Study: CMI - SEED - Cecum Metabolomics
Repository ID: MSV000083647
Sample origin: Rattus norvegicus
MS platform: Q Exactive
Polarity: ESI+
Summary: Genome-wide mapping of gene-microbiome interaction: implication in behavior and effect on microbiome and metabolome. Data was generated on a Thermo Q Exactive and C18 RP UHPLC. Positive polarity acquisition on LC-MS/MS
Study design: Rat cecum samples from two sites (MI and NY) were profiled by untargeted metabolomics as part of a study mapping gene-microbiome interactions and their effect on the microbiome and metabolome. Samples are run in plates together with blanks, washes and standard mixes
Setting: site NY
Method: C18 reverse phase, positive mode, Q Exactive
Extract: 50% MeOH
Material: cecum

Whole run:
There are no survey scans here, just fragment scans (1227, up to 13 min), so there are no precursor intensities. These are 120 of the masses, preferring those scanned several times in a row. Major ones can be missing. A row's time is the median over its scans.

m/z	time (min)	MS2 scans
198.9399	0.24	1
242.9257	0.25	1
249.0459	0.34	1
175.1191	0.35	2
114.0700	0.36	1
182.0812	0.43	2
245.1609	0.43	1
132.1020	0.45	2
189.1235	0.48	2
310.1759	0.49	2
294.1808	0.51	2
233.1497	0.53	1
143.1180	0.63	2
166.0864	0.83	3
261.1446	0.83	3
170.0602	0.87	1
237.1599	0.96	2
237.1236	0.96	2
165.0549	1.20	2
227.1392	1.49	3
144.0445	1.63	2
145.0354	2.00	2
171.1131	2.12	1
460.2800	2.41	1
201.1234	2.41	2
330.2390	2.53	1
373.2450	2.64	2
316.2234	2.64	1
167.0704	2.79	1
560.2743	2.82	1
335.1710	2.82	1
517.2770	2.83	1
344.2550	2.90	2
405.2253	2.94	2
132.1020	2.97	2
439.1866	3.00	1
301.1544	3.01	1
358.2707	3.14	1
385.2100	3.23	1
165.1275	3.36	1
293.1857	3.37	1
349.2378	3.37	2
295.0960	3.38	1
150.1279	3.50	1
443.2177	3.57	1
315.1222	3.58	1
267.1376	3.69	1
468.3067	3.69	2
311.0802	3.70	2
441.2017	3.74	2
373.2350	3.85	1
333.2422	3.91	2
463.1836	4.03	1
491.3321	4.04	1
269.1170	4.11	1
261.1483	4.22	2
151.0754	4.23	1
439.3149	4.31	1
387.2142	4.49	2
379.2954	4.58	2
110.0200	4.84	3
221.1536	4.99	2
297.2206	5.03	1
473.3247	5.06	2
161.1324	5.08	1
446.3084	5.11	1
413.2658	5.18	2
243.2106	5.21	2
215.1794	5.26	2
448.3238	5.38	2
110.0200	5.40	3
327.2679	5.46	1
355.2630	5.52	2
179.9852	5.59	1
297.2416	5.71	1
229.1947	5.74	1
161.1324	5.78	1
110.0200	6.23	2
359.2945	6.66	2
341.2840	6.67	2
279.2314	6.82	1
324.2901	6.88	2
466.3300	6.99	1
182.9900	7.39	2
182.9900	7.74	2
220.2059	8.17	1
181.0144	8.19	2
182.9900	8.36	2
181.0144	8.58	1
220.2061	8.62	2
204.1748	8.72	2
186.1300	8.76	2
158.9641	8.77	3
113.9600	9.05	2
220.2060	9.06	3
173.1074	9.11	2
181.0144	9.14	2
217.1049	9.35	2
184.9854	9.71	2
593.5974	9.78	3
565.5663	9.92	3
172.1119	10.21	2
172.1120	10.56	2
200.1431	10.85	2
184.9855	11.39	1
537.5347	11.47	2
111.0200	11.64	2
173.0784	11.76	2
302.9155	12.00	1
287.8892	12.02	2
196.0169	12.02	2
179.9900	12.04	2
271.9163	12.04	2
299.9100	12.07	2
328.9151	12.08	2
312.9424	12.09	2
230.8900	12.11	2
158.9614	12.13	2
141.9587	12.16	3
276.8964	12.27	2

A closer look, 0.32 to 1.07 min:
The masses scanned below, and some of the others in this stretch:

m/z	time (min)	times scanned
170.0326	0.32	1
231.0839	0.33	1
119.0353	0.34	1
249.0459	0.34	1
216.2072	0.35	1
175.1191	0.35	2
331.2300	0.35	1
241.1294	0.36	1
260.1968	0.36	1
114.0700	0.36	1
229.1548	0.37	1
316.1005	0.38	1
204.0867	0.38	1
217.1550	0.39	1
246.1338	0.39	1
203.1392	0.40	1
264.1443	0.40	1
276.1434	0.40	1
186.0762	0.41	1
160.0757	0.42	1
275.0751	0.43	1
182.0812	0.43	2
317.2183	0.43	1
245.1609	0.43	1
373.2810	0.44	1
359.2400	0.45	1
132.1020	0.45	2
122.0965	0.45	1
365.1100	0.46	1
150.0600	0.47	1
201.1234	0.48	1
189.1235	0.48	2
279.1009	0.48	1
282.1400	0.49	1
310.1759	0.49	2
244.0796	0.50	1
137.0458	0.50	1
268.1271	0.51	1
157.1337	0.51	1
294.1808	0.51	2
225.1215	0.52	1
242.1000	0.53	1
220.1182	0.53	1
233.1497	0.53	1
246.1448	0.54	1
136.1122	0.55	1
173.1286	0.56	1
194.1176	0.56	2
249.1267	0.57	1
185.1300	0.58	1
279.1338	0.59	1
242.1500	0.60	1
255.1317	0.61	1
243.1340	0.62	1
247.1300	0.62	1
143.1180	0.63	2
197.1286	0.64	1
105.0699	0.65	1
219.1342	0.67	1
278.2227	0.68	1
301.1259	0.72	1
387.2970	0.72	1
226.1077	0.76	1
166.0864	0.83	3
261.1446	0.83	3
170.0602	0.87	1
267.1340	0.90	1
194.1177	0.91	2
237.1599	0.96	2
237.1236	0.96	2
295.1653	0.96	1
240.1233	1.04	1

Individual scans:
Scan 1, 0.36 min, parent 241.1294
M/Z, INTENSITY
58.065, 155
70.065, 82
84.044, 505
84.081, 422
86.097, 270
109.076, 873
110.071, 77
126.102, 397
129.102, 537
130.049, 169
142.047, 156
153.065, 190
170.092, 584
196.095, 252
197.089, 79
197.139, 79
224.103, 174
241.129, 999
Likely Anserine, Cn1cncc1CC(NC(=O)CCN)C(=O)O (C10H16N4O3, [M+H]+). Likely class: Peptidomimetics.
Assigned peaks:
m/z 241.129 C10H17N4O3+ precursor
m/z 224.103 C10H14N3O3+
m/z 197.139 C9H17N4O+
m/z 196.095 C8H12N4O2+•
m/z 170.092 C7H12N3O2+ (piece *NC(Cc1cncn1C)C(=O)O)
m/z 153.065 C7H9N2O2+ (piece *C(Cc1cncn1C)C(=O)O)
m/z 130.049 C5H8NO3+
m/z 129.102 C6H13N2O+
m/z 126.102 C6H12N3+
m/z 110.071 C5H8N3+ histidine immonium
m/z 109.076 C6H9N2+
m/z 86.097 C5H12N+
m/z 84.081 C5H10N+
m/z 84.044 C4H6NO+
m/z 70.065 C4H8N+
m/z 58.065 C3H8N+
Candidates for C10H16N4O3 [M+H]+, with the chance of each:
Anserine, Cn1cncc1CC(NC(=O)CCN)C(=O)O: 75%
Balenine, Cn1cnc(CC(NC(=O)CCN)C(=O)O)c1: 4%
something else: 21%

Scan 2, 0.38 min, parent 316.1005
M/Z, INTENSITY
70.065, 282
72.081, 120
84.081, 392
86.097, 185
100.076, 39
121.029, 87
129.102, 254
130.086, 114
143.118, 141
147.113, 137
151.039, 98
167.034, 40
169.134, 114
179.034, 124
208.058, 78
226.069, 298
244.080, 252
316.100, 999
Likely N-Acetylmuramic Acid, CC(=O)NC1C(O)OC(CO)C(O)C1OC(C)C(=O)O (C11H19NO8, [M+Na]+). Likely class: Organooxygen compounds.
Assigned peaks:
m/z 316.100 C11H19NNaO8+ precursor
m/z 244.080 C8H15NNaO6+
m/z 226.069 C8H13NNaO5+
m/z 208.058 C8H11NNaO4+
m/z 179.034 C9H7O4+
m/z 167.034 C8H7O4+
m/z 151.039 C8H7O3+
m/z 130.086 C6H12NO2+
m/z 121.029 C7H5O2+
m/z 100.076 C5H10NO+
m/z 86.097 C5H12N+
m/z 84.081 C5H10N+
m/z 72.081 C4H10N+
m/z 70.065 C4H8N+
Candidates for C11H19NO8 [M+Na]+, with the chance of each:
N-Acetylmuramic Acid, CC(=O)NC1C(O)OC(CO)C(O)C1OC(C)C(=O)O: 85%
something else: 15%

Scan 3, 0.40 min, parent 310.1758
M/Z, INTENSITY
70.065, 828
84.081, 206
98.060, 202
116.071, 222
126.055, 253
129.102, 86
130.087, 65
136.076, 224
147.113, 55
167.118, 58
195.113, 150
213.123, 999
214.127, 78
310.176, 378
Likely Pro-Pro-Pro, O=C(O)C1CCCN1C(=O)C1CCCN1C(=O)C1CCCN1 or a close isomer (C15H23N3O4, [M+H]+). Likely class: Polypeptides.
Assigned peaks:
m/z 310.176 C15H24N3O4+ precursor
m/z 213.123 C10H17N2O3+
m/z 195.113 C10H15N2O2+
m/z 167.118 C9H15N2O+
m/z 147.113 C6H15N2O2+
m/z 136.076 C8H10NO+
m/z 130.087 C6H12NO2+
m/z 129.102 C6H13N2O+
m/z 126.055 C6H8NO2+
m/z 116.071 C5H10NO2+
m/z 98.060 C5H8NO+
m/z 84.081 C5H10N+
m/z 70.065 C4H8N+

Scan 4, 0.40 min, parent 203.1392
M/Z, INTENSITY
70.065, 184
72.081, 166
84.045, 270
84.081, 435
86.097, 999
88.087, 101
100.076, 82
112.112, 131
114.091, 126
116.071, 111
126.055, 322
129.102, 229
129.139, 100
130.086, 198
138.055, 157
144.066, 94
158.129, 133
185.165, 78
Likely formula C9H18N2O3 ([M+H]+, ion C9H19N2O3+). Likely class: Carboxylic acids and derivatives.
Assigned peaks:
m/z 144.066 C6H10NO3+
m/z 130.086 C6H12NO2+
m/z 129.139 C7H17N2+
m/z 129.102 C6H13N2O+
m/z 126.055 C6H8NO2+
m/z 116.071 C5H10NO2+
m/z 114.091 C6H12NO+
m/z 112.112 C7H14N+
m/z 100.076 C5H10NO+
m/z 86.097 C5H12N+
m/z 84.081 C5H10N+
m/z 84.045 C4H6NO+
m/z 72.081 C4H10N+
m/z 70.065 C4H8N+

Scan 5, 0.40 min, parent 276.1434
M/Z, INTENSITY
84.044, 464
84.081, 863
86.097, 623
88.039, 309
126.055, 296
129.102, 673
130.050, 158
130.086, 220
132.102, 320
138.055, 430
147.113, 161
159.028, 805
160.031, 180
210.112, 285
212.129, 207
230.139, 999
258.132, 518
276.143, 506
Best ion formula, uncertain: C12H22NO6+. This scan alone may not settle the call.
Assigned peaks:
m/z 276.143 C12H22NO6+ precursor
m/z 230.139 C11H20NO4+
m/z 212.129 C11H18NO3+
m/z 210.112 C11H16NO3+
m/z 138.055 C7H8NO2+
m/z 132.102 C6H14NO2+
m/z 130.086 C6H12NO2+
m/z 130.050 C5H8NO3+
m/z 126.055 C6H8NO2+
m/z 88.039 C3H6NO2+
m/z 86.097 C5H12N+
m/z 84.081 C5H10N+
m/z 84.044 C4H6NO+

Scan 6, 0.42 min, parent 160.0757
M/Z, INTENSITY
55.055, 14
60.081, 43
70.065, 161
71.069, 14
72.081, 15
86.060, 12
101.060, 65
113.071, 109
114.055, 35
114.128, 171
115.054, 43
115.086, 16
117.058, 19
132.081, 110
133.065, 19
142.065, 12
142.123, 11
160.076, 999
Likely formula C10H9NO ([M+H]+, ion C10H10NO+).

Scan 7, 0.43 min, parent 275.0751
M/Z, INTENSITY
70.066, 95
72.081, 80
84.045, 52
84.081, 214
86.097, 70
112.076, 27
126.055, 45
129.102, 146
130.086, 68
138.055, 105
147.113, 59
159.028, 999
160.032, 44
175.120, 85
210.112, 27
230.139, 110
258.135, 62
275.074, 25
Likely Deoxyinosine, O=c1[nH]cnc2c1ncn2C1CC(O)C(CO)O1 (C10H12N4O4, [M+Na]+). Likely class: Purine nucleosides.
Assigned peaks:
m/z 275.074 C10H12N4NaO4+ precursor
m/z 159.028 C5H4N4NaO+
m/z 138.055 C7H8NO2+
m/z 126.055 C6H8NO2+
m/z 84.081 C5H10N+
m/z 84.045 C4H6NO+
m/z 72.081 C4H10N+
m/z 70.066 C4H8N+
Candidates for C10H12N4O4 [M+Na]+, with the chance of each:
Deoxyinosine, O=c1[nH]cnc2c1ncn2C1CC(O)C(CO)O1: 72%
something else: 28%

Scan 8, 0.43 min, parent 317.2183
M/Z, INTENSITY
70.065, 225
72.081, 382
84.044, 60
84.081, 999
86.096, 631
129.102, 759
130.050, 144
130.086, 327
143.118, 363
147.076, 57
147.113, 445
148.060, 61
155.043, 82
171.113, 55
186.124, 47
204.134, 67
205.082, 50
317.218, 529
Likely formula C14H28N4O4 ([M+H]+, ion C14H29N4O4+). Likely class: Polypeptides.
Assigned peaks:
m/z 317.218 C14H29N4O4+ precursor
m/z 204.134 C8H18N3O3+
m/z 186.124 C8H16N3O2+
m/z 171.113 C8H15N2O2+
m/z 148.060 C5H10NO4+
m/z 147.113 C6H15N2O2+
m/z 147.076 C5H11N2O3+
m/z 143.118 C7H15N2O+
m/z 130.086 C6H12NO2+
m/z 130.050 C5H8NO3+
m/z 129.102 C6H13N2O+
m/z 86.096 C5H12N+
m/z 84.081 C5H10N+
m/z 84.044 C4H6NO+
m/z 72.081 C4H10N+
m/z 70.065 C4H8N+
Candidates for C14H28N4O4 [M+H]+, with the chance of each:
leucylglycyllysine, CC(C)CC(N)C(=O)NCC(=O)NC(CCCCN)C(=O)O: 9%
isoleucylglycyllysine, CCC(C)C(N)C(=O)NCC(=O)NC(CCCCN)C(=O)O: 7%
glycylisoleucyllysine, CCC(C)C(NC(=O)CN)C(=O)NC(CCCCN)C(=O)O: 4%
something else: 80%

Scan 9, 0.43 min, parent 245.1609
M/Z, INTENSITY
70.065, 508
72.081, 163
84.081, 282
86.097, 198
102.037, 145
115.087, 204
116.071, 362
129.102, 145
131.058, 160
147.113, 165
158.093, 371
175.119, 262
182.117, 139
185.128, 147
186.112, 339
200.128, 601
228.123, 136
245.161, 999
Likely formula C10H20N4O3 ([M+H]+, ion C10H21N4O3+). Likely class: Carboxylic acids and derivatives.
Assigned peaks:
m/z 245.161 C10H21N4O3+ precursor
m/z 186.112 C9H16NO3+
m/z 185.128 C9H17N2O2+
m/z 175.119 C6H15N4O2+
m/z 158.093 C6H12N3O2+
m/z 147.113 C6H15N2O2+
m/z 129.102 C6H13N2O+
m/z 116.071 C5H10NO2+
m/z 115.087 C5H11N2O+
m/z 86.097 C5H12N+
m/z 84.081 C5H10N+
m/z 72.081 C4H10N+
m/z 70.065 C4H8N+
Candidates for C10H20N4O3 [M+H]+, with the chance of each:
C4:0 N-Acyl Arginine, CCCC(=O)NC(CCCNC(=N)N)C(=O)O (in silico): 7%
CC(C)C(=O)NC(CCCNC(=N)N)C(=O)O (in silico): 4%
something else: 89%

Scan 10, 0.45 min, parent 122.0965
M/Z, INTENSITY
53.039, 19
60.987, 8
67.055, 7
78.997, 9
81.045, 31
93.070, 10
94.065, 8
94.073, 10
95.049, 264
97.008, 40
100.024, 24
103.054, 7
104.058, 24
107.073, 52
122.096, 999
Composition C8H12N+; not identified further.

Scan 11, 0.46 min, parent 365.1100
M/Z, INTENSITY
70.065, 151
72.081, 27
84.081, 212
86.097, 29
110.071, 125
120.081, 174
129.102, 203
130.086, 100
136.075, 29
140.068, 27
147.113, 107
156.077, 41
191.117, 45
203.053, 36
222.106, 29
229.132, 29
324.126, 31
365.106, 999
Tentative formulas, best first: C16H21N4O2S2+ 0.55; C15H17N4O7+ 0.11. Top candidate: [M+H]+ of C16H20N4O2S2. Under C16H21N4O2S2+: assigned ions: 222.106 C11H16N3S+, 203.053 C12H11OS+, 191.117 C11H15N2O+, 156.077 C6H10N3O2+, 147.113 C6H15N2O2+, 136.075 C8H10NO+, 130.086 C6H12NO2+, 129.102 C6H13N2O+, 120.081 C8H10N+, 110.071 C5H8N3+, 86.097 C5H12N+, 84.081 C5H10N+, 72.081 C4H10N+, 70.065 C4H8N+. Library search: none.

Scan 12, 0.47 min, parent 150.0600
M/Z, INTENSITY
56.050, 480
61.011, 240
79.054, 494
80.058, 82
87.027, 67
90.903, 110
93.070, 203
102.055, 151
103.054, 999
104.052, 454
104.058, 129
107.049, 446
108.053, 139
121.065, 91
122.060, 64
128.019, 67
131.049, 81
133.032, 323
By mass alone: 102.055 C4H8NO2+, 56.050 C3H6N+. No confident formula. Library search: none.

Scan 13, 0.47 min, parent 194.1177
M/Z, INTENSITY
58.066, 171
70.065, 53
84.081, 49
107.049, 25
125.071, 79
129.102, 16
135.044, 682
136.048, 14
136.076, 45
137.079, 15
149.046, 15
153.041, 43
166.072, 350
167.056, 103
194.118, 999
Likely formula C11H15NO2 ([M+H]+, ion C11H16NO2+).
Assigned peaks:
m/z 194.118 C11H16NO2+ precursor
m/z 136.076 C8H10NO+
m/z 135.044 C8H7O2+
m/z 84.081 C5H10N+
m/z 70.065 C4H8N+
m/z 58.066 C3H8N+

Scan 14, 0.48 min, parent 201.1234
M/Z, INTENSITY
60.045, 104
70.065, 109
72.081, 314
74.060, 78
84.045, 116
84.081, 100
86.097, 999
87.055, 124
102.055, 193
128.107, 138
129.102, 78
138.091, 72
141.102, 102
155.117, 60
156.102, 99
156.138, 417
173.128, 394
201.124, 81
Likely formula C9H16N2O3 ([M+H]+, ion C9H17N2O3+). Likely class: Carboxylic acids and derivatives.
Assigned peaks:
m/z 201.124 C9H17N2O3+ precursor
m/z 173.128 C8H17N2O2+
m/z 156.102 C8H14NO2+
m/z 155.117 C8H15N2O+
m/z 141.102 C7H13N2O+
m/z 138.091 C8H12NO+
m/z 129.102 C6H13N2O+
m/z 128.107 C7H14NO+
m/z 102.055 C4H8NO2+
m/z 87.055 C3H7N2O+
m/z 86.097 C5H12N+
m/z 84.081 C5H10N+
m/z 84.045 C4H6NO+
m/z 74.060 C3H8NO+
m/z 72.081 C4H10N+
m/z 70.065 C4H8N+
m/z 60.045 C2H6NO+
Candidates for C9H16N2O3 [M+H]+, with the chance of each:
Cyclo-(Ile-Ser), CCC(C)C1NC(=O)C(CO)NC1=O: 15%
CC(C)CC1N=C(O)C(CO)N=C1O: 15%
something else: 70%

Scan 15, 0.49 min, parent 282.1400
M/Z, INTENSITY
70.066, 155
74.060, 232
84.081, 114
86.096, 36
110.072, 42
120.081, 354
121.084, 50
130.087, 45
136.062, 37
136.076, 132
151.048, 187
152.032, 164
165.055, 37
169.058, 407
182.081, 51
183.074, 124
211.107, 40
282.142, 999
By mass alone: 74.060 C3H8NO+, 70.066 C4H8N+. No confident formula. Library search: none.

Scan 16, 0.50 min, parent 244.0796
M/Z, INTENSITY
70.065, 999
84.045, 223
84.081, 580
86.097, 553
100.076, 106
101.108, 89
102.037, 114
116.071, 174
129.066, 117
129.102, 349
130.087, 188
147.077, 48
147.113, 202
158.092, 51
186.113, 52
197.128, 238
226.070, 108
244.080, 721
Best ion formula, uncertain: C8H15NNaO6+. This scan alone may not settle the call.
Assigned peaks:
m/z 244.080 C8H15NNaO6+ precursor
m/z 130.087 C6H12NO2+
m/z 116.071 C5H10NO2+
m/z 100.076 C5H10NO+
m/z 86.097 C5H12N+
m/z 84.081 C5H10N+
m/z 84.045 C4H6NO+
m/z 70.065 C4H8N+
Candidates for C8H15NO6 [M+Na]+, with the chance of each:
N-acetylglucosamine, CC(=O)NC1C(O)OC(CO)C(O)C1O: 15%
N-Acetyl-D-Mannosamine, CC(=O)NC(C=O)C(O)C(O)C(O)CO: 4%
something else: 81%

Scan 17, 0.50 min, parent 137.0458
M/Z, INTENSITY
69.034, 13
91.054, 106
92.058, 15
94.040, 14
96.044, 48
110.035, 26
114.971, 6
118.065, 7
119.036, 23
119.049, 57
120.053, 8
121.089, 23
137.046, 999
Composition C5H5N4O+; not identified further.

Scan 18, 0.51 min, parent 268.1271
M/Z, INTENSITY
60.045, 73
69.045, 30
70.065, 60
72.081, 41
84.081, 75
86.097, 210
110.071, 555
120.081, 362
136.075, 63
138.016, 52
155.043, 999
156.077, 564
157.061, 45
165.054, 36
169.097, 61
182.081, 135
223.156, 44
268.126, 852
Likely formula C10H19N3O4 ([M+Na]+, ion C10H19N3NaO4+). Likely class: Carboxylic acids and derivatives.
Assigned peaks:
m/z 268.126 C10H19N3NaO4+ precursor
m/z 182.081 C9H12NO3+
m/z 169.097 C8H13N2O2+
m/z 156.077 C6H10N3O2+
m/z 155.043 C4H8N2NaO3+
m/z 138.016 C4H5NNaO3+
m/z 136.075 C8H10NO+
m/z 120.081 C8H10N+
m/z 110.071 C5H8N3+
m/z 86.097 C5H12N+
m/z 84.081 C5H10N+
m/z 72.081 C4H10N+
m/z 70.065 C4H8N+
m/z 60.045 C2H6NO+

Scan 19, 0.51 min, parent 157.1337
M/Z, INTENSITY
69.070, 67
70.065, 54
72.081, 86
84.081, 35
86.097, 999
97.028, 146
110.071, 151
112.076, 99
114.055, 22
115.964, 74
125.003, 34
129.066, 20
Best ion formula, uncertain: C8H17N2O+.
Assigned peaks:
m/z 112.076 C6H10NO+
m/z 86.097 C5H12N+
m/z 72.081 C4H10N+
m/z 70.065 C4H8N+
m/z 69.070 C5H9+

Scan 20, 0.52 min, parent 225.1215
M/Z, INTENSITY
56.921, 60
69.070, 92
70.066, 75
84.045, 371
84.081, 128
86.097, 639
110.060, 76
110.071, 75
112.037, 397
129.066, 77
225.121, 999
Best ion formula, uncertain: C9H18N2NaO3+. This ion alone may not settle the call.
Assigned peaks:
m/z 225.121 C9H18N2NaO3+ precursor
m/z 129.066 C5H9N2O2+
m/z 112.037 C3H7NNaO2+
m/z 110.060 C6H8NO+
m/z 86.097 C5H12N+
m/z 84.081 C5H10N+
m/z 84.045 C4H6NO+
m/z 70.066 C4H8N+
m/z 69.070 C5H9+

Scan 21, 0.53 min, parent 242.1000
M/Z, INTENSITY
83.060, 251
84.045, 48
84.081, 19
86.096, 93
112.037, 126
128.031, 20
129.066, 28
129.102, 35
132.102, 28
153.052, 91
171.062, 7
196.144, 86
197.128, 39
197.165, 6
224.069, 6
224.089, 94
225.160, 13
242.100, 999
Composition C9H17NNaO5+; not identified further.
Assigned peaks:
m/z 242.100 C9H17NNaO5+ precursor
m/z 224.089 C9H15NNaO4+
m/z 153.052 C6H10NaO3+
m/z 132.102 C6H14NO2+
m/z 128.031 C3H7NNaO3+
m/z 112.037 C3H7NNaO2+
m/z 86.096 C5H12N+
m/z 84.081 C5H10N+
m/z 84.045 C4H6NO+

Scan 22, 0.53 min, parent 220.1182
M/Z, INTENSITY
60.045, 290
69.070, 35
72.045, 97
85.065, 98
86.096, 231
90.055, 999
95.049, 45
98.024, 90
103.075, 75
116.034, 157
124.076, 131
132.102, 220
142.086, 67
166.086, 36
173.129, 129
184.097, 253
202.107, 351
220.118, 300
Formula C9H17NO5, ion [M+H]+. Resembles pantothenic acid (CC(C)(CO)C(O)C(=O)NCCC(=O)O) but not peak for peak; possibly an isomer. (Organic oxygen compounds / Organooxygen compounds).
Assigned peaks:
m/z 220.118 C9H18NO5+ precursor
m/z 202.107 C9H16NO4+
m/z 184.097 C9H14NO3+
m/z 166.086 C9H12NO2+
m/z 142.086 C7H12NO2+
m/z 124.076 C7H10NO+
m/z 116.034 C4H6NO3+
m/z 103.075 C5H11O2+
m/z 98.024 C4H4NO2+
m/z 95.049 C6H7O+
m/z 90.055 C3H8NO2+
m/z 86.096 C5H12N+
m/z 85.065 C5H9O+
m/z 72.045 C3H6NO+
m/z 69.070 C5H9+

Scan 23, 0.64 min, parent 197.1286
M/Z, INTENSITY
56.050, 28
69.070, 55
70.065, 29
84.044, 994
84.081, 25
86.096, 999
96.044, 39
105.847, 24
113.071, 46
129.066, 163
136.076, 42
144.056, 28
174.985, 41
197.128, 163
Composition C10H17N2O2+; not identified further. Likely class: Carboxylic acids and derivatives.
Assigned peaks:
m/z 197.128 C10H17N2O2+ precursor
m/z 136.076 C8H10NO+
m/z 129.066 C5H9N2O2+
m/z 113.071 C5H9N2O+
m/z 86.096 C5H12N+
m/z 84.044 C4H6NO+
m/z 69.070 C5H9+

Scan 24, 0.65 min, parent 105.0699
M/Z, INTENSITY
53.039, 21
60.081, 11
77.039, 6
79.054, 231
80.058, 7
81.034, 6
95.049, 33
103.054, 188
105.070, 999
Composition C8H9+; not identified further.
Assigned peaks:
m/z 105.070 C8H9+ precursor
m/z 79.054 C6H7+
m/z 53.039 C4H5+

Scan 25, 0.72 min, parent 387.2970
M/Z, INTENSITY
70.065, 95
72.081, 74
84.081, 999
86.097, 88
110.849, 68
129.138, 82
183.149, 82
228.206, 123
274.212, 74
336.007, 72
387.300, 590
Tentative formulas, best first: C19H39N4O4+ 0.57. Top candidate: [M+H]+ of C19H38N4O4. Under C19H39N4O4+: assigned product ions: 274.212 C13H28N3O3+, 228.206 C12H26N3O+, 183.149 C10H19N2O+, 129.138 C7H17N2+, 86.097 C5H12N+, 84.081 C5H10N+, 72.081 C4H10N+, 70.065 C4H8N+. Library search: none.

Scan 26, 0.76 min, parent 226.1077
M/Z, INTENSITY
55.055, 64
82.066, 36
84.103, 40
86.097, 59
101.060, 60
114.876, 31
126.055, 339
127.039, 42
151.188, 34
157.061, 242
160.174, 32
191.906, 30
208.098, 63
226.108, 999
Composition C11H16NO4+; not identified further.
Assigned peaks:
m/z 226.108 C11H16NO4+ precursor
m/z 208.098 C11H14NO3+
m/z 127.039 C6H7O3+
m/z 126.055 C6H8NO2+
m/z 101.060 C5H9O2+
m/z 86.097 C5H12N+
m/z 82.066 C5H8N+
m/z 55.055 C4H7+

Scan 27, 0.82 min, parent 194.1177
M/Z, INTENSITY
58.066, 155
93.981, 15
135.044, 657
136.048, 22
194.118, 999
Composition C11H16NO2+; not identified further.
Assigned peaks:
m/z 194.118 C11H16NO2+ precursor
m/z 135.044 C8H7O2+
m/z 58.066 C3H8N+

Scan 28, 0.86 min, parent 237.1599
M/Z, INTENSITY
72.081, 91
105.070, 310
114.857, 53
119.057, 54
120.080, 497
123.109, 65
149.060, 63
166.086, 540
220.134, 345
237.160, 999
Composition C13H21N2O2+; not identified further.
Assigned peaks:
m/z 237.160 C13H21N2O2+ precursor
m/z 220.134 C13H18NO2+
m/z 166.086 C9H12NO2+
m/z 149.060 C9H9O2+
m/z 120.080 C8H10N+
m/z 105.070 C8H9+
m/z 72.081 C4H10N+

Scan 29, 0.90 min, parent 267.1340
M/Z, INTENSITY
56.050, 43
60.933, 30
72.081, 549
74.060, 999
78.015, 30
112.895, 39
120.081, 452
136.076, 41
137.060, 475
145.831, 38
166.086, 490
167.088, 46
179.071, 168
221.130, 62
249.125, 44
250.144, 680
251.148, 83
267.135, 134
Likely H-Thr-Phe-OH, CC(O)C(N)C(=O)NC(Cc1ccccc1)C(=O)O or a close isomer (C13H18N2O4, [M+H]+). Likely class: Carboxylic acids and derivatives.
Assigned peaks:
m/z 267.135 C13H19N2O4+ precursor
m/z 249.125 C13H17N2O3+
m/z 221.130 C12H17N2O2+
m/z 179.071 C10H11O3+
m/z 166.086 C9H12NO2+
m/z 137.060 C8H9O2+
m/z 136.076 C8H10NO+
m/z 120.081 C8H10N+
m/z 74.060 C3H8NO+
m/z 72.081 C4H10N+
m/z 56.050 C3H6N+

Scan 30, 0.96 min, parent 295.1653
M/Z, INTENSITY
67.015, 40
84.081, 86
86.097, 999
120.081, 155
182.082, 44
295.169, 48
Likely formula C15H22N2O4 ([M+H]+, ion C15H23N2O4+).
Assigned peaks:
m/z 182.082 C9H12NO3+
m/z 120.081 C8H10N+
m/z 86.097 C5H12N+
m/z 84.081 C5H10N+

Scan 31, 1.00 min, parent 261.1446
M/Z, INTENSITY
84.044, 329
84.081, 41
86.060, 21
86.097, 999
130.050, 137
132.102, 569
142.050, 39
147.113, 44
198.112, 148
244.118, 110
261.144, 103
[M+H]+, C11H20N2O5, C(C(C)C)C(N=C(O)CCC(N)C(=O)O)C(=O)O, gamma-Glutamylleucine [level 2] Isomers are not excluded. (Organic acids and derivatives > Carboxylic acids and derivatives).
Assigned peaks:
m/z 261.144 C11H21N2O5+ precursor
m/z 244.118 C11H18NO5+
m/z 198.112 C10H16NO3+
m/z 142.050 C6H8NO3+
m/z 132.102 C6H14NO2+
m/z 130.050 C5H8NO3+
m/z 86.097 C5H12N+
m/z 86.060 C4H8NO+
m/z 84.044 C4H6NO+

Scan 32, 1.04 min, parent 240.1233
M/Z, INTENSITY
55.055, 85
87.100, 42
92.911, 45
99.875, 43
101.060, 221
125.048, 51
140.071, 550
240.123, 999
Composition C12H18NO4+; not identified further.
Assigned peaks:
m/z 240.123 C12H18NO4+ precursor
m/z 140.071 C7H10NO2+
m/z 101.060 C5H9O2+
m/z 55.055 C4H7+
Candidates for C12H17NO4 [M+H]+, with the chance of each:
CCc1c(O)c(=O)ccn1CCCCC(=O)O (in silico): 17%
something else: 83%

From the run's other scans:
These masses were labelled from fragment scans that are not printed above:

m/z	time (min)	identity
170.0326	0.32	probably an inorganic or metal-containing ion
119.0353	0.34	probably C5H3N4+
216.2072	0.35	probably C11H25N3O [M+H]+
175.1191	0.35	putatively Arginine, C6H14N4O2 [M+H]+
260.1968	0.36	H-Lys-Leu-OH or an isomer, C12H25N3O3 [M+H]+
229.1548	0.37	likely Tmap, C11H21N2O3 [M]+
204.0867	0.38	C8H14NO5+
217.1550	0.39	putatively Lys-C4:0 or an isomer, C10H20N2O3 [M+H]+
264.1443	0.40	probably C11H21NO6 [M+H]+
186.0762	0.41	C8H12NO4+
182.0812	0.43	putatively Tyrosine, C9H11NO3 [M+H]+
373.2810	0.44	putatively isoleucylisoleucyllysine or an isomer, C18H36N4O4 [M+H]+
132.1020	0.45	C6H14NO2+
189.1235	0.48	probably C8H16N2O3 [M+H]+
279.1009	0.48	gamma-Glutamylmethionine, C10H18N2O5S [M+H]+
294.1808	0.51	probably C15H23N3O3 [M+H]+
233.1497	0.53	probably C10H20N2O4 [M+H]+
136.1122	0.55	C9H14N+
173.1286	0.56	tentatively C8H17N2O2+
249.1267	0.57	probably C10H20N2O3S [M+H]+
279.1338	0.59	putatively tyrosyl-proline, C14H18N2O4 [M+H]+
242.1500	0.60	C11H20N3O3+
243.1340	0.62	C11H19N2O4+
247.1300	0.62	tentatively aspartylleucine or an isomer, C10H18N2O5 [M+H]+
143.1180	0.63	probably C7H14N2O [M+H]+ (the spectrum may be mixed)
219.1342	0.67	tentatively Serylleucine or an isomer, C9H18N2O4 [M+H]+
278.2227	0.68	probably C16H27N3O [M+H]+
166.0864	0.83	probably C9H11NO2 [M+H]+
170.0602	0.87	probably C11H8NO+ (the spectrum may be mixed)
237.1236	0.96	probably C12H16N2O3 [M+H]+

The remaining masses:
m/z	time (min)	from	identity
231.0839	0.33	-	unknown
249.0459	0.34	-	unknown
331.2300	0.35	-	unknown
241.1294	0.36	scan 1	likely Anserine, C10H16N4O3 [M+H]+
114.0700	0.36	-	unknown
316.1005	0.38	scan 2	likely N-Acetylmuramic Acid, C11H19NO8 [M+Na]+
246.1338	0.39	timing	probably [M+H-H2O]+ of the molecule that gives 264.1443 (C11H21NO6)
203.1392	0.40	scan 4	probably C9H18N2O3 [M+H]+
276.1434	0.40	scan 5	tentatively C12H22NO6+
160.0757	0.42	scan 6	probably C10H9NO [M+H]+
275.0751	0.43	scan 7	likely Deoxyinosine, C10H12N4O4 [M+Na]+
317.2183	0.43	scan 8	probably C14H28N4O4 [M+H]+
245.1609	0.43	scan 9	probably C10H20N4O3 [M+H]+
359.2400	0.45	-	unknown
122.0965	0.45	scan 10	probably C8H12N+
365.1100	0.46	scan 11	unknown
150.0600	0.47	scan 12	unknown
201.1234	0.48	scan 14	probably C9H16N2O3 [M+H]+
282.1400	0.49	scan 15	unknown
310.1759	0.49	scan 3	likely Pro-Pro-Pro or an isomer, C15H23N3O4 [M+H]+
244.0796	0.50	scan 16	tentatively C8H15NNaO6+
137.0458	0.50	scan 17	probably C5H5N4O+
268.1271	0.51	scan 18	probably C10H19N3O4 [M+Na]+
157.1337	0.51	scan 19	tentatively C8H17N2O+
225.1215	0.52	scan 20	tentatively C9H18N2NaO3+
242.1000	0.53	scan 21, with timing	probably [M+Na]+ of the molecule that gives 220.1182 (tentatively pantothenic acid or an isomer)
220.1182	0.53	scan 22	tentatively pantothenic acid or an isomer, C9H17NO5 [M+H]+
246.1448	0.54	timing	probably [M+H]+ of the molecule that gives 268.1271 (C10H19N3O4)
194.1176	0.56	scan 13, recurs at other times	probably C11H15NO2 [M+H]+ (perhaps background, or a peak's tail)
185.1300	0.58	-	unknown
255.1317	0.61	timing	probably [M+Na]+ of the molecule that gives 233.1497 (C10H20N2O4)
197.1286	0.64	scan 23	C10H17N2O2+
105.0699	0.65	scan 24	C8H9+
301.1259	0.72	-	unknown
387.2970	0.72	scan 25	unknown
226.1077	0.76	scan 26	C11H16NO4+
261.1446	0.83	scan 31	putatively gamma-Glutamylleucine or an isomer, C11H20N2O5 [M+H]+
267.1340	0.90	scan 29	likely H-Thr-Phe-OH or an isomer, C13H18N2O4 [M+H]+
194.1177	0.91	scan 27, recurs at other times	C11H16NO2+ (perhaps background, or a peak's tail)
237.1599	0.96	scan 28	C13H21N2O2+
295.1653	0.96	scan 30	probably C15H22N2O4 [M+H]+
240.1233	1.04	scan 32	C12H18NO4+

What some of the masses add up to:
- At 0.40 min, 2 masses probably come from one molecule, C11H21NO6: 264.1443 [M+H]+ and 246.1338 [M+H-H2O]+.
- At 0.51 min, 2 masses probably come from one molecule, C10H19N3O4: 268.1271 [M+Na]+ and 246.1448 [M+H]+.
- At 0.53 min, 2 masses probably come from one molecule, tentatively pantothenic acid or an isomer (C9H17NO5): 220.1182 [M+H]+ and 242.1000 [M+Na]+.
- At 0.53 min, 2 masses probably come from one molecule, C10H20N2O4: 233.1497 [M+H]+ and 255.1317 [M+Na]+.